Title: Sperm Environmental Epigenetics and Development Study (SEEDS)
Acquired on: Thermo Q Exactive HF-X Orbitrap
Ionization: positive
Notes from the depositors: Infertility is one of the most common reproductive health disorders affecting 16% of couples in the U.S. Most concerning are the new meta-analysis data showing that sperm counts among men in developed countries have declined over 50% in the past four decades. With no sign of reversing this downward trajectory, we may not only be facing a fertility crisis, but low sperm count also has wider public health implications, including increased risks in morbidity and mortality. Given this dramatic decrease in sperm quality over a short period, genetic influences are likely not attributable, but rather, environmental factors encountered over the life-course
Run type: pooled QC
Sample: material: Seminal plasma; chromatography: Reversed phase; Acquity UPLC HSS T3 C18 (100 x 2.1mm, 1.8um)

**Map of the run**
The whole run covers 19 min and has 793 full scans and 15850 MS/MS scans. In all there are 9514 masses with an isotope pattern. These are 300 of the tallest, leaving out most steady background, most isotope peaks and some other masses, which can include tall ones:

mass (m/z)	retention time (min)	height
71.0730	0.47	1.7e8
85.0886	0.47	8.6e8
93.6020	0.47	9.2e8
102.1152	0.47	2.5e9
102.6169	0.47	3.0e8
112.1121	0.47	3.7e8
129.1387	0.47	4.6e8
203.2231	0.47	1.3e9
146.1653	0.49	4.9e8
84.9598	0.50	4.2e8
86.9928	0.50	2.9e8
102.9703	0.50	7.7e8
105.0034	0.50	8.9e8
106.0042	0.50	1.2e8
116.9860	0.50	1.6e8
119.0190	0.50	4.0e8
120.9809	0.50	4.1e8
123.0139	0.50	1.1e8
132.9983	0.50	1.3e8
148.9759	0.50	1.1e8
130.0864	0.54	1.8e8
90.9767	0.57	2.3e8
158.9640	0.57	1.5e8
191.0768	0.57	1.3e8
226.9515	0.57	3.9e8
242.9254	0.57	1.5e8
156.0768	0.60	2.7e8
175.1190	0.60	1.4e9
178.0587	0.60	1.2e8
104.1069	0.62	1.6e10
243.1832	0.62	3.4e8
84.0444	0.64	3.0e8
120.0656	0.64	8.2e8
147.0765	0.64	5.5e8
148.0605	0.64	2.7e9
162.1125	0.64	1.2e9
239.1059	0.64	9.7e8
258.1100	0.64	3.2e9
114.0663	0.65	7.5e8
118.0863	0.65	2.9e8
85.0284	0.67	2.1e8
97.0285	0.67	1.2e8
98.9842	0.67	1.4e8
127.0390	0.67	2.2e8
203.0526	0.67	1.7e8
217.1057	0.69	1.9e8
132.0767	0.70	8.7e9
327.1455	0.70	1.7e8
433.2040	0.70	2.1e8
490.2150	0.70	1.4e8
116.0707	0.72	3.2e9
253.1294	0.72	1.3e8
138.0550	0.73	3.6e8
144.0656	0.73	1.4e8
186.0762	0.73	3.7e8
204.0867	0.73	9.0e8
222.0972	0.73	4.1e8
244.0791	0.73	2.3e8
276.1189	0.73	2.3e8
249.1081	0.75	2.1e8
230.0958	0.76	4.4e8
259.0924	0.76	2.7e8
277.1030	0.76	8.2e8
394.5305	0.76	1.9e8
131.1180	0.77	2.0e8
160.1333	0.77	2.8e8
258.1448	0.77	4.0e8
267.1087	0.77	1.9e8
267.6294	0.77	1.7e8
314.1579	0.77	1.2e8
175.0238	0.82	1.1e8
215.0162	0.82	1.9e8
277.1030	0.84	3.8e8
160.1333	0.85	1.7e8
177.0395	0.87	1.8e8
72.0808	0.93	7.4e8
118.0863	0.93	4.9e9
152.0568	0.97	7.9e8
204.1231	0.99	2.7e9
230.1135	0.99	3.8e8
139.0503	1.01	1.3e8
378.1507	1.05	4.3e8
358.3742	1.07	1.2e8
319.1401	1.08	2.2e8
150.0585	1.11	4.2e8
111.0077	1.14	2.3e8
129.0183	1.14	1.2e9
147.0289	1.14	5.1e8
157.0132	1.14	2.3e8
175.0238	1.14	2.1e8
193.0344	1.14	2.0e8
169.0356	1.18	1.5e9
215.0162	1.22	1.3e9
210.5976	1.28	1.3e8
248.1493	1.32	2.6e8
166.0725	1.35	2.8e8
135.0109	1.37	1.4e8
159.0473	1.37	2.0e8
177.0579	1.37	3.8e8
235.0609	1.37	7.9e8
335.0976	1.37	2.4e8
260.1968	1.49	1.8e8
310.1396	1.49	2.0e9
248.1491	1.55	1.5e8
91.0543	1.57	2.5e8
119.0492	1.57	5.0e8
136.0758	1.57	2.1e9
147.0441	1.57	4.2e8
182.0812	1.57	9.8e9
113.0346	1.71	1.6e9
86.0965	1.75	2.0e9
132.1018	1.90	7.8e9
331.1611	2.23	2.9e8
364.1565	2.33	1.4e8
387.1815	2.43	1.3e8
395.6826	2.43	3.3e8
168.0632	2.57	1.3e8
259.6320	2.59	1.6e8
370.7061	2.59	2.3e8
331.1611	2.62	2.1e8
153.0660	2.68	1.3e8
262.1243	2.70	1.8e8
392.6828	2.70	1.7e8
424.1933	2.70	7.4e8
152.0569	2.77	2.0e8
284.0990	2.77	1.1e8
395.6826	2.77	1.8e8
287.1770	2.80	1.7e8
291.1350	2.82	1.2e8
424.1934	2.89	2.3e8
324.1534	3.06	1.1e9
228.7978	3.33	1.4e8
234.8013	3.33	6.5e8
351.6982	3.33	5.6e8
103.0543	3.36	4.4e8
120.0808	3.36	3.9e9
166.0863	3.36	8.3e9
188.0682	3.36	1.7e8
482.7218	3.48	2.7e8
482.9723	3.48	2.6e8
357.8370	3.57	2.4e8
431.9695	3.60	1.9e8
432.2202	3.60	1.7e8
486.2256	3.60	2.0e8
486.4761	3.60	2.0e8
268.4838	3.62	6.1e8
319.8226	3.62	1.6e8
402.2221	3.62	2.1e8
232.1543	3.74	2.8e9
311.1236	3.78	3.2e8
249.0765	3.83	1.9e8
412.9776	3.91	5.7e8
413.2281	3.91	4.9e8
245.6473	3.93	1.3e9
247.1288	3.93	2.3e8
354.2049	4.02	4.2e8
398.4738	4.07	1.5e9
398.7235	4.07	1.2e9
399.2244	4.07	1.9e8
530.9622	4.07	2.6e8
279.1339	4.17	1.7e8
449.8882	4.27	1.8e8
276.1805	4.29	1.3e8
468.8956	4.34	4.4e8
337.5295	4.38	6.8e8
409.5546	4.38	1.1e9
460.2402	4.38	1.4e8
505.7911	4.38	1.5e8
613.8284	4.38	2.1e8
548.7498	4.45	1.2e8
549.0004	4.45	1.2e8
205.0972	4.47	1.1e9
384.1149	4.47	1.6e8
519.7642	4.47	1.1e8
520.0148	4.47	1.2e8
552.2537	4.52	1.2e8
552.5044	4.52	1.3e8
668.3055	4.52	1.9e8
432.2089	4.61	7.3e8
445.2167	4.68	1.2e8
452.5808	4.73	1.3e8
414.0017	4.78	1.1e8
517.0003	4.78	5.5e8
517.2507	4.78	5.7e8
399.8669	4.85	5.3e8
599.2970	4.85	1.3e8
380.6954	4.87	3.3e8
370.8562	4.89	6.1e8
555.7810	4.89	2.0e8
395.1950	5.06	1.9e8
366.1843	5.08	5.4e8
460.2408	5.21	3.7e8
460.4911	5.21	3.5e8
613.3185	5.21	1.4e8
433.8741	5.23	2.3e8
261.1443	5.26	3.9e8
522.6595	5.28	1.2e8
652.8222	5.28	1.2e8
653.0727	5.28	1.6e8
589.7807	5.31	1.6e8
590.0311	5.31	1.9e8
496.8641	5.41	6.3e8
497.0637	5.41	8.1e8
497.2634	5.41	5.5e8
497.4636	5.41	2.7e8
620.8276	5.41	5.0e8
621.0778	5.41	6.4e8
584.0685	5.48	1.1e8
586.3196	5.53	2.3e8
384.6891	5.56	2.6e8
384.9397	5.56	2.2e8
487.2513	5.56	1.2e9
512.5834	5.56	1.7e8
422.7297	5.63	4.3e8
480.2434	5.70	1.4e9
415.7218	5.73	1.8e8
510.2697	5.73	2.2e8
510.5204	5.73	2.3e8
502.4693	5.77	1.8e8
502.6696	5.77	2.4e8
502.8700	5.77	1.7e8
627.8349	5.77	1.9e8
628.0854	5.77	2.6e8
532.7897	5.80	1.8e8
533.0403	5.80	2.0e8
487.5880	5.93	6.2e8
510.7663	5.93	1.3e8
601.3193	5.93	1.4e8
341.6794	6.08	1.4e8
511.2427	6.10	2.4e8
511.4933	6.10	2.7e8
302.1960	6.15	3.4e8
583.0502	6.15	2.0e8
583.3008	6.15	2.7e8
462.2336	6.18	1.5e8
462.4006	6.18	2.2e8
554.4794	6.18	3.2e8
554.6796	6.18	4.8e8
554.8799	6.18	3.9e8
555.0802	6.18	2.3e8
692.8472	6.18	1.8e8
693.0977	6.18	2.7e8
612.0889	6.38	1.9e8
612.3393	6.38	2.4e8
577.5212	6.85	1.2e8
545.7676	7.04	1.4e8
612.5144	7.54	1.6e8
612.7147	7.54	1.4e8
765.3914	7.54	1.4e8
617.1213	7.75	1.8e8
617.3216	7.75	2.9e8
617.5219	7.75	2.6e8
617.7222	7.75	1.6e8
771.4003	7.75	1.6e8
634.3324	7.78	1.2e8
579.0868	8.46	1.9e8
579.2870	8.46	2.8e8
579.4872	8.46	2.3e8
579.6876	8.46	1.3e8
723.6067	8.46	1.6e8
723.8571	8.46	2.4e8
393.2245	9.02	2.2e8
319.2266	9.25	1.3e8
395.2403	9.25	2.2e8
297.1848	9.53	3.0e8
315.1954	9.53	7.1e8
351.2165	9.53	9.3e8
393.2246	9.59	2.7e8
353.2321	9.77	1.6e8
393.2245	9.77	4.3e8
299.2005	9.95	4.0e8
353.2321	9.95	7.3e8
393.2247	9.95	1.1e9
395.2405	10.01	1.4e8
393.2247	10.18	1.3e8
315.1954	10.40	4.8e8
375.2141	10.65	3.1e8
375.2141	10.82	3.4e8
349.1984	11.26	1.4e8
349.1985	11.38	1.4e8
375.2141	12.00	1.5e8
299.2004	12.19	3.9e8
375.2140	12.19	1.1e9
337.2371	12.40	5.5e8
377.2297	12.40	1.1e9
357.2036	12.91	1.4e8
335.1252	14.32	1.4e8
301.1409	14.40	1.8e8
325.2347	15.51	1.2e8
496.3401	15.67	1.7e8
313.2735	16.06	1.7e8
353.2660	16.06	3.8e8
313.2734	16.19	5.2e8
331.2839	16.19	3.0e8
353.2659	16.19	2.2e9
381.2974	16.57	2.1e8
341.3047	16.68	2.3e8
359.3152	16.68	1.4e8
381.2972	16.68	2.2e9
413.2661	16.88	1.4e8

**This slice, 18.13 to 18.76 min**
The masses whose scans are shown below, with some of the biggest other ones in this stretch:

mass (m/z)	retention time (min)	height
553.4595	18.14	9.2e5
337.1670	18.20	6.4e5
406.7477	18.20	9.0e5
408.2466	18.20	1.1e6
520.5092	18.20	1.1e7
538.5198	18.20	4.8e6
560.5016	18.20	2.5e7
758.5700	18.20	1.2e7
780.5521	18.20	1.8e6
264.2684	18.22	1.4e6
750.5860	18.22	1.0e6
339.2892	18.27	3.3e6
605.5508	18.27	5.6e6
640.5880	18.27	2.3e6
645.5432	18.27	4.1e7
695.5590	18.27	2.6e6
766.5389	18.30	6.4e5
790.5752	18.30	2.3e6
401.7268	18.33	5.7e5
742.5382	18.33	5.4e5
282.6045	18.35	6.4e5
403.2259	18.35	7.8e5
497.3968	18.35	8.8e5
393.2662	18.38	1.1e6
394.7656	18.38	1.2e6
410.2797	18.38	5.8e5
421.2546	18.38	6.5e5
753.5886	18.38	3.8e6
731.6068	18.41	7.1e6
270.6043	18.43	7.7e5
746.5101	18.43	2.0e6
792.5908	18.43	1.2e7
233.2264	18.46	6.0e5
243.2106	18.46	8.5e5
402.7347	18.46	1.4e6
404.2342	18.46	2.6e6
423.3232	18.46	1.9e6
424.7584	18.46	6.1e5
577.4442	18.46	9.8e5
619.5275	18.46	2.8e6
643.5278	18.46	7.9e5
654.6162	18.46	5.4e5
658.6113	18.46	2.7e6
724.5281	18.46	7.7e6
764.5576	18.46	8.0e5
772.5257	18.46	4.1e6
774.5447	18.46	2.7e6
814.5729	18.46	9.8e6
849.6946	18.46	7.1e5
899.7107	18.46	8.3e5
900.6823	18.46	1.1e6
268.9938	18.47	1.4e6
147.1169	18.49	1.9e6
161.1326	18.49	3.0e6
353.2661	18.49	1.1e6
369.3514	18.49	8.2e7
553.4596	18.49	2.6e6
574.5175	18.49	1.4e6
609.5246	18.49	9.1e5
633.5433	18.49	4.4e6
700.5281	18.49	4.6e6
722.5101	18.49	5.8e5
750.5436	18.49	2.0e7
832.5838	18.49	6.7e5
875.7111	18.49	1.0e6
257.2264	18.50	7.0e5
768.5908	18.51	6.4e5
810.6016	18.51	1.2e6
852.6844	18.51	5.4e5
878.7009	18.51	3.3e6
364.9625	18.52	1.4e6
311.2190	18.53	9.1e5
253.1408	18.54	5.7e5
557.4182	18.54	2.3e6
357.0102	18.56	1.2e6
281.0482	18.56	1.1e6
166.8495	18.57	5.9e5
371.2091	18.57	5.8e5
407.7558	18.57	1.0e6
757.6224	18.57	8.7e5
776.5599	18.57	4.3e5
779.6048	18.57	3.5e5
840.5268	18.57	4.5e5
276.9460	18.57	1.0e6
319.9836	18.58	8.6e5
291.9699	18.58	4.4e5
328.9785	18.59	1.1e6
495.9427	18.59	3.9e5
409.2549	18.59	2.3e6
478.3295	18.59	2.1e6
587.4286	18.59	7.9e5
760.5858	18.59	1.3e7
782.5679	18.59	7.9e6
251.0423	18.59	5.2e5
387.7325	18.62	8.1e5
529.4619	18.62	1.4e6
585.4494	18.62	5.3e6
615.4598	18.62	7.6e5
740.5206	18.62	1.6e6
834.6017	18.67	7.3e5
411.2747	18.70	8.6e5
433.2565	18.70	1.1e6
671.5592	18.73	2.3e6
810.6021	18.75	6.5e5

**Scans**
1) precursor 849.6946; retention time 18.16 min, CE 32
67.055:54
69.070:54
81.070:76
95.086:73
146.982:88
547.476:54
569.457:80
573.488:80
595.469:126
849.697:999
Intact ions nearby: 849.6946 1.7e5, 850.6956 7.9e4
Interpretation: By mass alone: 81.070 C6H9+, 69.070 C5H9+, 67.055 C5H7+.

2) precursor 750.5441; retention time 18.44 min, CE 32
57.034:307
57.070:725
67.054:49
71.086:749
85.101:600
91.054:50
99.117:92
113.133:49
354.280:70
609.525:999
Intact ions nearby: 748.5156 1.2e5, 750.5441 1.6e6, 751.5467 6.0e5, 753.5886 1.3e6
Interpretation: Fragment formulas: 609.525 C41H69O3+, 71.086 C5H11+. Composition C43H77NO7P+; not identified further. Confidence 0.96. Likely class: Glycerophospholipids.

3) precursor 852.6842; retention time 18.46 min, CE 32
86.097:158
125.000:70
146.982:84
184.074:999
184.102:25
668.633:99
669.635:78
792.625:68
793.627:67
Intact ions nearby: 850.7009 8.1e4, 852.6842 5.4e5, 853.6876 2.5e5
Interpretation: Peaks explained: 184.074 C5H15NO4P+, 86.097 C5H12N+. A weak lead: PC O-42:4, C50H94NO7P, [M+H]+. Confidence 0.66.

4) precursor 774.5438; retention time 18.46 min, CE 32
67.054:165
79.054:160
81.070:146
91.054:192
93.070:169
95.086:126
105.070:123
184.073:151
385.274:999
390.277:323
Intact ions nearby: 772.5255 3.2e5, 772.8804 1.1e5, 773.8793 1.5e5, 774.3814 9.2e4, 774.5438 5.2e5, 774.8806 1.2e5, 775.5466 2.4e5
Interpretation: Tentative: PE O-40:8 (C45H76NO7P, [M+H]+). (ether phosphatidylethanolamine)

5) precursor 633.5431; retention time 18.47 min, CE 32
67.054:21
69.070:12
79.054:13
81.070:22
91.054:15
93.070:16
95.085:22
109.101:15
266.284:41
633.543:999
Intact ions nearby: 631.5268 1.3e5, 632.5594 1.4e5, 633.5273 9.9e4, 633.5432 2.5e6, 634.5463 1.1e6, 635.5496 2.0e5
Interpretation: By mass alone: 109.101 C8H13+, 95.085 C7H11+, 93.070 C7H9+, 81.070 C6H9+, 67.054 C5H7+. Tentative formulas, best first: C35H73N2O7+, score 0.14.

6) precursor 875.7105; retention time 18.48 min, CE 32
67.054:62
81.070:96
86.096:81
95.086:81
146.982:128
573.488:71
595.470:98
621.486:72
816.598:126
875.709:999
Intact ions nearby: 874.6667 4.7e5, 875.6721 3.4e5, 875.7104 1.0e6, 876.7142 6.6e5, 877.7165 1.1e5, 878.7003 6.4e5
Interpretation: By mass alone: 95.086 C7H11+, 86.096 C5H12N+, 81.070 C6H9+, 67.054 C5H7+.

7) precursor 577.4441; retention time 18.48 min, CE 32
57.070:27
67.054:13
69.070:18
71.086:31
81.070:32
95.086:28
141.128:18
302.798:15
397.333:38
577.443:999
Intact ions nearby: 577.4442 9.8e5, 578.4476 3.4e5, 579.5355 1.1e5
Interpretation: Tentative composition C33H62NaO6+.

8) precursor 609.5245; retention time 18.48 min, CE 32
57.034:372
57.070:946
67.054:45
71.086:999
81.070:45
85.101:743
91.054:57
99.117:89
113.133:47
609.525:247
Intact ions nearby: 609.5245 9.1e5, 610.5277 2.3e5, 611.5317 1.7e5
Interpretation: Comes out with scan 2, which has this ion among its fragments, so it may be a piece broken off in the ion source. From this scan alone: By mass alone: 99.117 C7H15+, 85.101 C6H13+, 71.086 C5H11+, 57.070 C4H9+, 57.034 C3H5O+. Tentative formulas, best first: C41H69O3+, score 0.86. The first would be C41H68O3 as [M+H]+.

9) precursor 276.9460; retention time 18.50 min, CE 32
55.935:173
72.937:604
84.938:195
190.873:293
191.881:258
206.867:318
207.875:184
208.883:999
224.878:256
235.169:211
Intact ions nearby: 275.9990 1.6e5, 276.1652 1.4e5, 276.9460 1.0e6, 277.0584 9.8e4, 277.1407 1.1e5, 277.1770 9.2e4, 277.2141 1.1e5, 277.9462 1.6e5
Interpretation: Reads as inorganic or metal-containing ion. Confidence 0.80.

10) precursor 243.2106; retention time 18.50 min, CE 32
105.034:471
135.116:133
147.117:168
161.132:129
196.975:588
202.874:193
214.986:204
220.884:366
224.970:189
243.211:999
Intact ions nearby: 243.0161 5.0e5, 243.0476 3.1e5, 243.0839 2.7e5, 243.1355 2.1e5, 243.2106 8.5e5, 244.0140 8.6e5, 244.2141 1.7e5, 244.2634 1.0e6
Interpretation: Composition C18H27+; not identified further. This scan alone may not settle the call. Much of the strong signal is not assigned to this ion. The spectrum may be mixed.

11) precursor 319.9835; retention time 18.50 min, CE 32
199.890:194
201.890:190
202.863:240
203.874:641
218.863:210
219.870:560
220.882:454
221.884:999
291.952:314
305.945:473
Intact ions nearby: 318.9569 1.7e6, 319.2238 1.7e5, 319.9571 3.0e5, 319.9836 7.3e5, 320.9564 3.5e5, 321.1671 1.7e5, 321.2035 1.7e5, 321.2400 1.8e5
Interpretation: Reads as inorganic or metal-containing ion. Confidence 0.80.

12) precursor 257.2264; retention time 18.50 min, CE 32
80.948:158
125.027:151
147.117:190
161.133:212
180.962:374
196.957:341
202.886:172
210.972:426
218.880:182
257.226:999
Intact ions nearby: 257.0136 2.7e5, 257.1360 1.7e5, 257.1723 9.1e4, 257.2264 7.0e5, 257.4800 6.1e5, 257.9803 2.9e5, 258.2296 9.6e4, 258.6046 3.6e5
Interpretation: Tentative composition C19H29+. This spectrum alone may not be enough to confirm it. The spectrum may be mixed.

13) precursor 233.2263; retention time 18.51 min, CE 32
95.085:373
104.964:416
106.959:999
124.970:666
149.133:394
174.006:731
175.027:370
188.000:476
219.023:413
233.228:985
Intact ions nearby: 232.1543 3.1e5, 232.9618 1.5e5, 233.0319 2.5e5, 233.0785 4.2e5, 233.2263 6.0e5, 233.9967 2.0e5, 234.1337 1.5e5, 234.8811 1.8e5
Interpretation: Tentative composition C17H29+. This scan alone may not settle the call. Much of the strong signal is not assigned to this ion. The spectrum may be mixed.

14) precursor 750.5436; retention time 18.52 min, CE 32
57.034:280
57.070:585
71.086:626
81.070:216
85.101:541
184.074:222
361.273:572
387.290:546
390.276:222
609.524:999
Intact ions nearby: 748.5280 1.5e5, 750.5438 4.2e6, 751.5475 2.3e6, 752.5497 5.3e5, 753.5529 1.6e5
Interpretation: Composition C43H77NO7P+; not identified further. Confidence 0.96. Likely class: Glycerophospholipids.

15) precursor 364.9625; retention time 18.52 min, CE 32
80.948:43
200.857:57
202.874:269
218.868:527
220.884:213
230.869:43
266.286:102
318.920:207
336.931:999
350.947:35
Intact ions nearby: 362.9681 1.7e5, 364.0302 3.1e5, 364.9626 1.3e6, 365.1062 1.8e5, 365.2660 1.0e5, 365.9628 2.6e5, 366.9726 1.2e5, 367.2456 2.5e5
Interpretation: Reads as inorganic or metal-containing ion. Confidence 0.80.

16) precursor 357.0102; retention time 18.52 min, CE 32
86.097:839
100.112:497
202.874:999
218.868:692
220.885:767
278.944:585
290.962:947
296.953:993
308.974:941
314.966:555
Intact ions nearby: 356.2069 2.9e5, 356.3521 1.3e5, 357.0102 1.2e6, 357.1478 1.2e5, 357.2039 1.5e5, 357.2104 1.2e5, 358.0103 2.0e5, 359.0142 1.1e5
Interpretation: Reads as inorganic or metal-containing ion. Confidence 0.80.

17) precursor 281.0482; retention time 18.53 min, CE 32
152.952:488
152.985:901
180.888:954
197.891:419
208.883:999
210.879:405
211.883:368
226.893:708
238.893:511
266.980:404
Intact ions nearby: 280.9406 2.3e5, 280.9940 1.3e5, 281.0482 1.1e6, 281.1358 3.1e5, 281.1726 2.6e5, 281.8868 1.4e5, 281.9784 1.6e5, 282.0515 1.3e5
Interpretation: Reads as inorganic or metal-containing ion. Confidence 0.80.

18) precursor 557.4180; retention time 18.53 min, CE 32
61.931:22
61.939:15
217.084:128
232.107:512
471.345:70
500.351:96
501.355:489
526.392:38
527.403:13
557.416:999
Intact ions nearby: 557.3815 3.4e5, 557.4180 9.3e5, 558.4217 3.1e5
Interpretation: Neutral losses: C4H8 to 501.355. Tentative formulas, best first: C33H58NaO5+, score 0.46.

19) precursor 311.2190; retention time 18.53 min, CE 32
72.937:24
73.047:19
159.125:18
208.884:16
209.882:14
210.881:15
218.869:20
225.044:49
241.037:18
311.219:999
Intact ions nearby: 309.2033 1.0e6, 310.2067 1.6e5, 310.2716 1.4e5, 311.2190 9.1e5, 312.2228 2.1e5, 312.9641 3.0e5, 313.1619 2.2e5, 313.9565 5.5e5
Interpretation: Probably not a sample metabolite as such: magnesium adduct ion, MgC18H32ONa+. This scan alone may not settle the call. Confidence 0.95.

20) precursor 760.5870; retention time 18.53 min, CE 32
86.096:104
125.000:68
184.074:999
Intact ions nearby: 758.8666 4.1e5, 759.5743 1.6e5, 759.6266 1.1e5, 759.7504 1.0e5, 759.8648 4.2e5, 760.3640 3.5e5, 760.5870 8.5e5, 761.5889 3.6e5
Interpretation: Assigned ions: 184.074 C5H15NO4P+, 86.096 C5H12N+. C42H83NO8P+; most likely C42H82NO8P as [M+H]+. No structure assigned. Confidence 0.94. Likely class: Glycerophospholipids.

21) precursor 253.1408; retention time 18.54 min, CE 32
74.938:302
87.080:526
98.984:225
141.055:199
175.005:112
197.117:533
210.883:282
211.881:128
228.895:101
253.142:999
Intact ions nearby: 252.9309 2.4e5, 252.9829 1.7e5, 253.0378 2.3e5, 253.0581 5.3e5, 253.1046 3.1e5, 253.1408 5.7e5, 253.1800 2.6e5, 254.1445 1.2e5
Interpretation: Tentative composition C12H22NaO4+. This spectrum alone may not be enough to confirm it. Confidence 0.64. The spectrum may be mixed.

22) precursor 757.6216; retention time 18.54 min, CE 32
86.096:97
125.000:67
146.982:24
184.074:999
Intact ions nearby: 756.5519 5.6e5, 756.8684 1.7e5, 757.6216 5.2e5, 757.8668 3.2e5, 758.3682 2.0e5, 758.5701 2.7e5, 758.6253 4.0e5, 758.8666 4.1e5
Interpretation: [M+H]+ of SM 38:2;O2, C43H85N2O6P. Confidence 0.97.

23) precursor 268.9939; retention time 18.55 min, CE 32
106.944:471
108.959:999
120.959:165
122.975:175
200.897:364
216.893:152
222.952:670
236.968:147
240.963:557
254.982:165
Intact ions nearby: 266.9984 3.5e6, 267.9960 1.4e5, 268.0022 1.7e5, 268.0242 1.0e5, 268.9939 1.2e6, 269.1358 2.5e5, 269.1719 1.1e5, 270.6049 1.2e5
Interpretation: Reads as inorganic or metal-containing ion. Confidence 0.80.

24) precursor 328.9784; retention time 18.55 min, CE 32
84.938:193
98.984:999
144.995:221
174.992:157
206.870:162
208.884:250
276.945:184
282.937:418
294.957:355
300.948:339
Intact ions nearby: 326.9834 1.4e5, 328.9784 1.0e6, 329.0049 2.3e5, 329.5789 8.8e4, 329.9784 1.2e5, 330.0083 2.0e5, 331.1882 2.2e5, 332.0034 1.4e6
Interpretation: Reads as inorganic or metal-containing ion. Confidence 0.80.

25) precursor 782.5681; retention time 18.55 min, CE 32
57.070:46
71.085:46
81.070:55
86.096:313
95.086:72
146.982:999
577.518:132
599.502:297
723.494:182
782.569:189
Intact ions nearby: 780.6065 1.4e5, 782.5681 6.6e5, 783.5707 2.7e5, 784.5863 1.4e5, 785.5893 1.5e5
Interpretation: Comes out with scan 20, and the two masses fit one molecule, C42H82NO8P, as [M+H]+ there and [M+Na]+ here. So this ion is probably C42H82NNaO8P+.

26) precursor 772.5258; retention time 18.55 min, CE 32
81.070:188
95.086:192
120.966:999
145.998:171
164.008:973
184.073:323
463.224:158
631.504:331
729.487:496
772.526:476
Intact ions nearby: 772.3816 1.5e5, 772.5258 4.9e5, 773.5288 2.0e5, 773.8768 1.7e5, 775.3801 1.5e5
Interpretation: Tentative composition C43H76NNaO7P+. Another ion of the same compound would help confirm this. Confidence 0.78.

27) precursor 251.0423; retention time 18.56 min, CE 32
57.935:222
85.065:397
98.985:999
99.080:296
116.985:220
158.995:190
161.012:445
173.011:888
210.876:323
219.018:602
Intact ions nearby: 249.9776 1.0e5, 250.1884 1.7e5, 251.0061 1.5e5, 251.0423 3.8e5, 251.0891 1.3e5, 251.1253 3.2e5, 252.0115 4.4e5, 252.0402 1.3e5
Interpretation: By mass alone: 99.080 C6H11O+, 85.065 C5H9O+. The spectrum may be mixed.

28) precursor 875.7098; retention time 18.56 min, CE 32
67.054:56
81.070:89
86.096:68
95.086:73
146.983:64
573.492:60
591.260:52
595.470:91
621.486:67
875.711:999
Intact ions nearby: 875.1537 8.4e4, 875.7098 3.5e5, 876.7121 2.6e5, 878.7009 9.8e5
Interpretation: By mass alone: 95.086 C7H11+, 81.070 C6H9+, 67.054 C5H7+.

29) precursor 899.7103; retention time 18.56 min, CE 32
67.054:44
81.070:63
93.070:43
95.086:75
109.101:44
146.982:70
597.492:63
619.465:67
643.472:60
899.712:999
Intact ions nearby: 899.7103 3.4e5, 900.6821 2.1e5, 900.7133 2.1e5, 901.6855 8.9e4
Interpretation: By mass alone: 109.101 C8H13+, 95.086 C7H11+, 93.070 C7H9+, 81.070 C6H9+, 67.054 C5H7+.

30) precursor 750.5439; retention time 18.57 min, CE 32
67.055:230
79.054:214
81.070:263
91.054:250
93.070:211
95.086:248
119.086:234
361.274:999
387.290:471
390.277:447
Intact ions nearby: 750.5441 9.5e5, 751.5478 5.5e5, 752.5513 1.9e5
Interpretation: [M+H]+ of PE O-38:6, C43H76NO7P. Confidence 0.96.

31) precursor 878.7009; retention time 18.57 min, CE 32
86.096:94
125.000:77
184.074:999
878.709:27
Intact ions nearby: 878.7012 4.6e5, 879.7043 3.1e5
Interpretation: Assigned product ions: 184.074 C5H15NO4P+, 125.000 C2H6O4P+, 86.096 C5H12N+. [M+H]+ of PC O-44:5, C52H96NO7P. Confidence 0.98.

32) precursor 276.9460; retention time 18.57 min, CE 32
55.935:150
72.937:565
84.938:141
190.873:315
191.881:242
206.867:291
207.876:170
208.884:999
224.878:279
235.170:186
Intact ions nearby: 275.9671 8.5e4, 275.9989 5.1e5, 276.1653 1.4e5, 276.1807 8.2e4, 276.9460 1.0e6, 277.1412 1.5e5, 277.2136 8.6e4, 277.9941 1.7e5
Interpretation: Reads as inorganic or metal-containing ion. Confidence 0.80.

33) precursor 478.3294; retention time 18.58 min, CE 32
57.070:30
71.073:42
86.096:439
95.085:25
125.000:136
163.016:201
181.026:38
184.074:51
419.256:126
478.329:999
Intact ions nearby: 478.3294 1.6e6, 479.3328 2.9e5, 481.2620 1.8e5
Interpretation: Neutral losses: C3H9N to 419.256. Assigned ions: 419.256 C21H40O6P+, 163.016 C5H8O4P+, 125.000 C2H6O4P+, 86.096 C5H12N+. Likely the lipid LPC 16:0 (C24H50NO7P, [M+H-H2O]+). Confidence 0.82.

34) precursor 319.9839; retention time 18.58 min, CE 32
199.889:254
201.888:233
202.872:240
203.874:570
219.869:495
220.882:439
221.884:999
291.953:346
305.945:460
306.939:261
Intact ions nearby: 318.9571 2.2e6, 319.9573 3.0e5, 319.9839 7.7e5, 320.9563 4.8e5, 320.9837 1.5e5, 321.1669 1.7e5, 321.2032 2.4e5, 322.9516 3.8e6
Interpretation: Reads as inorganic or metal-containing ion. Confidence 0.80.

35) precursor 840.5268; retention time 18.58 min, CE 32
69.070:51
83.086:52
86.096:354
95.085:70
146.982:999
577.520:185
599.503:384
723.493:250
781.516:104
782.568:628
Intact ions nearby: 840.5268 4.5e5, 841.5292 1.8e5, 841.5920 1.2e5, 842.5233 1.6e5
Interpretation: By mass alone: 95.085 C7H11+, 86.096 C5H12N+, 83.086 C6H11+, 69.070 C5H9+.

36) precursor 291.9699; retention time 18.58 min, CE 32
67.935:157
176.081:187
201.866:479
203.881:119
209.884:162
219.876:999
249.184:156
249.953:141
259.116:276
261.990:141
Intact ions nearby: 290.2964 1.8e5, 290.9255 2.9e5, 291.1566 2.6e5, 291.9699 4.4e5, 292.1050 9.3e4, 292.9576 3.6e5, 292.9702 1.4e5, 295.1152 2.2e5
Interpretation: Reads as inorganic or metal-containing ion. Confidence 0.80.

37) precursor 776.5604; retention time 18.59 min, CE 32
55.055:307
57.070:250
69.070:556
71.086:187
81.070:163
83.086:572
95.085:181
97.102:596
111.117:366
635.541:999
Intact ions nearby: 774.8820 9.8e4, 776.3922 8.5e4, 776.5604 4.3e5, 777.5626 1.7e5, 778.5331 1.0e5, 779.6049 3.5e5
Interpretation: Neutral losses: C2H8NO4P to 635.541. Tentative composition C45H79NO7P+. Confidence 0.71. Likely class: Glycerophospholipids.

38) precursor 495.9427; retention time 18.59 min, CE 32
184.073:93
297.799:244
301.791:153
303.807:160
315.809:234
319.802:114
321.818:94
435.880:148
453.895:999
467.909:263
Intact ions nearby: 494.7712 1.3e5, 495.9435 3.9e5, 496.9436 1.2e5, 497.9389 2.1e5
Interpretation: Reads as inorganic or metal-containing ion. Confidence 0.80.

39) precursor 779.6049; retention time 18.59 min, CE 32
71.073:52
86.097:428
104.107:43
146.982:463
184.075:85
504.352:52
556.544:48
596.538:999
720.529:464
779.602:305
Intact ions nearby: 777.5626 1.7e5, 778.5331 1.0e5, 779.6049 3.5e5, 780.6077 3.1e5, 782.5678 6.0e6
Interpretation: Elutes with scan 22, and the two masses fit one molecule, C43H85N2O6P, as [M+H]+ there and [M+Na]+ here. That would make the ion C43H85N2NaO6P+.

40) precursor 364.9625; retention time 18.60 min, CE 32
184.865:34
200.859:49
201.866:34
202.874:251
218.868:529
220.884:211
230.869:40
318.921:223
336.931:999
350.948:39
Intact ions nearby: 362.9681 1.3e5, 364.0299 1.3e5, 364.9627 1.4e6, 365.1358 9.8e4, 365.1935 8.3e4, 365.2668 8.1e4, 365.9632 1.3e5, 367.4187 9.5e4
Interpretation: Reads as inorganic or metal-containing ion. Confidence 0.80.

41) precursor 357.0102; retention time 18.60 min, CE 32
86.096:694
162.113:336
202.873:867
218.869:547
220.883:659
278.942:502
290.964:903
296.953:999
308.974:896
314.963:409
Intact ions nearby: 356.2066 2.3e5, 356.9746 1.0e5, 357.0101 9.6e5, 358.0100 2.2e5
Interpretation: Reads as inorganic or metal-containing ion. Confidence 0.80.

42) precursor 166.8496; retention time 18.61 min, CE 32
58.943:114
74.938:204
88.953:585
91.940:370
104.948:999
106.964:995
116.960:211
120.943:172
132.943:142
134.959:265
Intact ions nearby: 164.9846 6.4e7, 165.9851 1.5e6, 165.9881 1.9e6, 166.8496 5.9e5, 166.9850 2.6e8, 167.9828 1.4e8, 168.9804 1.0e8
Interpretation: Reads as inorganic or metal-containing ion. Confidence 0.80. The spectrum may be mixed.

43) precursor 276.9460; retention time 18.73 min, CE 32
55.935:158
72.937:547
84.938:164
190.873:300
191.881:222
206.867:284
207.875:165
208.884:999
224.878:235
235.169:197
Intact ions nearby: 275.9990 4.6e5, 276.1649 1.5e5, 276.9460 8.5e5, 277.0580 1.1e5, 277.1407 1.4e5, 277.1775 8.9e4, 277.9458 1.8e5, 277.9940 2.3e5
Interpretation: Reads as inorganic or metal-containing ion. Confidence 0.80.

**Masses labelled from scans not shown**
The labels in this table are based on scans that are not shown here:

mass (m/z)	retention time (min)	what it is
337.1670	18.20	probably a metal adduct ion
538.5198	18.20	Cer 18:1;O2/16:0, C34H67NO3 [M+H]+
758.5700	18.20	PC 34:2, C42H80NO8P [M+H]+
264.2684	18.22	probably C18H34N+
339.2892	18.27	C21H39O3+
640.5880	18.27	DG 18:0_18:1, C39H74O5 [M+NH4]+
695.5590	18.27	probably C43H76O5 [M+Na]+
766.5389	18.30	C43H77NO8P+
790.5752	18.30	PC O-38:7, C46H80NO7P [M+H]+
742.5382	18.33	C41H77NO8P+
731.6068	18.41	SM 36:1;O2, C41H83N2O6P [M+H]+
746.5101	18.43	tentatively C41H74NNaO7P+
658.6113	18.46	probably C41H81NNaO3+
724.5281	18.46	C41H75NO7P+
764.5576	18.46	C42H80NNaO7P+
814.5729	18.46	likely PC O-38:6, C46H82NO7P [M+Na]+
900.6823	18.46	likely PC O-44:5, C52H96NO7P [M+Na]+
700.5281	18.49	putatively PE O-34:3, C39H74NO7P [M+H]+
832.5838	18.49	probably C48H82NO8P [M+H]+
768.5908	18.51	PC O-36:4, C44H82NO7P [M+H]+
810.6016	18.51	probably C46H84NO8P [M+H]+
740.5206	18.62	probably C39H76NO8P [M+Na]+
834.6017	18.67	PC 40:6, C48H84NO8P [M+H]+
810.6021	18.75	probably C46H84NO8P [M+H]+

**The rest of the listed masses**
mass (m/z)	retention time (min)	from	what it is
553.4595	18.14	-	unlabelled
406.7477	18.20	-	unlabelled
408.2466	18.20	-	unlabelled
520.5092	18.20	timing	probably [M+H-H2O]+ of the molecule that gives 538.5198 (Cer 18:1;O2/16:0)
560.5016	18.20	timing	probably [M+Na]+ of the molecule that gives 538.5198 (Cer 18:1;O2/16:0)
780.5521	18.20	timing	probably [M+Na]+ of the molecule that gives 758.5700 (PC 34:2)
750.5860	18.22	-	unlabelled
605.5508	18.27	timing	probably [M+H-H2O]+ of the molecule that gives 640.5880 (DG 18:0_18:1)
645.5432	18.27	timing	probably [M+Na]+ of the molecule that gives 640.5880 (DG 18:0_18:1)
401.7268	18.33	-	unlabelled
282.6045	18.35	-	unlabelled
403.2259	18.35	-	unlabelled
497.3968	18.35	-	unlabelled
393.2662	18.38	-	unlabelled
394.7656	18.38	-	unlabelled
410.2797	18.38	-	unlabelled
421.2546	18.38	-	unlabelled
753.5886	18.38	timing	probably [M+Na]+ of the molecule that gives 731.6068 (SM 36:1;O2)
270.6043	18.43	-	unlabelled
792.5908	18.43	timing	probably [M+H]+ of the molecule that gives 814.5729 (likely PC O-38:6)
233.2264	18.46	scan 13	tentatively C17H29+ (the spectrum may be mixed)
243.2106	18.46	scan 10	probably C18H27+ (the spectrum may be mixed)
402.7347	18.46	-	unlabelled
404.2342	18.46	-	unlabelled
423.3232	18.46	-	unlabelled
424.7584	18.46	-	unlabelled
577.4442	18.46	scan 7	tentatively C33H62NaO6+
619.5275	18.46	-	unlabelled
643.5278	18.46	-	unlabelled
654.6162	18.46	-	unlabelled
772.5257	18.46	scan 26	tentatively C43H76NNaO7P+
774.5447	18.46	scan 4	tentatively PE O-40:8 or an isomer, C45H76NO7P [M+H]+
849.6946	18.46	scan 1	unlabelled
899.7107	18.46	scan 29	unlabelled
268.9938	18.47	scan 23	probably an inorganic or metal-containing ion
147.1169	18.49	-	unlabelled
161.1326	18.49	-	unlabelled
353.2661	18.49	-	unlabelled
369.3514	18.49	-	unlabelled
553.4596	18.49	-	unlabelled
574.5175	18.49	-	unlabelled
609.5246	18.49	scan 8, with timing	probably an in-source fragment of the molecule that gives 750.5436 (PE O-38:6)
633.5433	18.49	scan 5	unlabelled
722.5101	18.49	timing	probably [M+Na]+ of the molecule that gives 700.5281 (putatively PE O-34:3)
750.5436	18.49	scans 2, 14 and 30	PE O-38:6, C43H76NO7P [M+H]+
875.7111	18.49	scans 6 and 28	unlabelled
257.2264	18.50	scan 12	tentatively C19H29+ (the spectrum may be mixed)
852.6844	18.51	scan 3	tentatively PC O-42:4, C50H94NO7P [M+H]+
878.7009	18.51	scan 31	PC O-44:5, C52H96NO7P [M+H]+
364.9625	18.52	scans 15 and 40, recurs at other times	probably an inorganic or metal-containing ion (perhaps background, or a peak's tail)
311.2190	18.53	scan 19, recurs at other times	probably a magnesium adduct ion (perhaps background, or a peak's tail)
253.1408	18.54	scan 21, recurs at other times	tentatively C12H22NaO4+ (the spectrum may be mixed) (perhaps background, or a peak's tail)
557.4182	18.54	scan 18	unlabelled
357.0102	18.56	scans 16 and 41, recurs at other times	probably an inorganic or metal-containing ion (perhaps background, or a peak's tail)
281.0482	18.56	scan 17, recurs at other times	probably an inorganic or metal-containing ion (perhaps background, or a peak's tail)
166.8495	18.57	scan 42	probably an inorganic or metal-containing ion
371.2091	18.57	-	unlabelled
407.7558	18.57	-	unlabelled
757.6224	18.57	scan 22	SM 38:2;O2, C43H85N2O6P [M+H]+
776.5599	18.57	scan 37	tentatively C45H79NO7P+
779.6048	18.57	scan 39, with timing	probably [M+Na]+ of the molecule that gives 757.6224 (SM 38:2;O2)
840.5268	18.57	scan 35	unlabelled
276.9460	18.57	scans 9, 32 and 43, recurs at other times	probably an inorganic or metal-containing ion (perhaps background, or a peak's tail)
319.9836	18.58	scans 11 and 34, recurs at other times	probably an inorganic or metal-containing ion (perhaps background, or a peak's tail)
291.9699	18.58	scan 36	probably an inorganic or metal-containing ion
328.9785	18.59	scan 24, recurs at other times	probably an inorganic or metal-containing ion (perhaps background, or a peak's tail)
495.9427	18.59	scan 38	probably an inorganic or metal-containing ion
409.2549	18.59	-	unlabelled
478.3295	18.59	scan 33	likely LPC 16:0, C24H50NO7P [M+H-H2O]+
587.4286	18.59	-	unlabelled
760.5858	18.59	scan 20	probably C42H82NO8P [M+H]+
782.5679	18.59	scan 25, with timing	probably [M+Na]+ of the molecule that gives 760.5858 (C42H82NO8P)
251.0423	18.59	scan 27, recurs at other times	unlabelled (perhaps background, or a peak's tail)
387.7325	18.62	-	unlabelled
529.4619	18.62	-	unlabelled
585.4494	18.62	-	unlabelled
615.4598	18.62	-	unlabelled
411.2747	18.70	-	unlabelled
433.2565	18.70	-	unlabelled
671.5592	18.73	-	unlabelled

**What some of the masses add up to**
- At 18.20 min, 2 masses probably come from one molecule, PC 34:2 (C42H80NO8P): 758.5700 [M+H]+ and 780.5521 [M+Na]+.
- At 18.20 min, 3 masses probably come from one molecule, Cer 18:1;O2/16:0 (C34H67NO3): 538.5198 [M+H]+, 560.5016 [M+Na]+ and 520.5092 [M+H-H2O]+.
- At 18.27 min, 3 masses probably come from one molecule, DG 18:0_18:1 (C39H74O5): 640.5880 [M+NH4]+, 645.5432 [M+Na]+ and 605.5508 [M+H-H2O]+.
- At 18.41 min, 2 masses probably come from one molecule, SM 36:1;O2 (C41H83N2O6P): 731.6068 [M+H]+ and 753.5886 [M+Na]+.
- At 18.46 min, 2 masses probably come from one molecule, likely PC O-38:6 (C46H82NO7P): 814.5729 [M+Na]+ and 792.5908 [M+H]+.
- At 18.49 min, 2 masses probably come from one molecule, PE O-38:6 (C43H76NO7P): 750.5436 [M+H]+ and 609.5246 fragment.
- At 18.49 min, 2 masses probably come from one molecule, putatively PE O-34:3 (C39H74NO7P): 700.5281 [M+H]+ and 722.5101 [M+Na]+.
- At 18.57 min, 2 masses probably come from one molecule, SM 38:2;O2 (C43H85N2O6P): 757.6224 [M+H]+ and 779.6048 [M+Na]+.
- At 18.59 min, 2 masses probably come from one molecule, C42H82NO8P: 760.5858 [M+H]+ and 782.5679 [M+Na]+.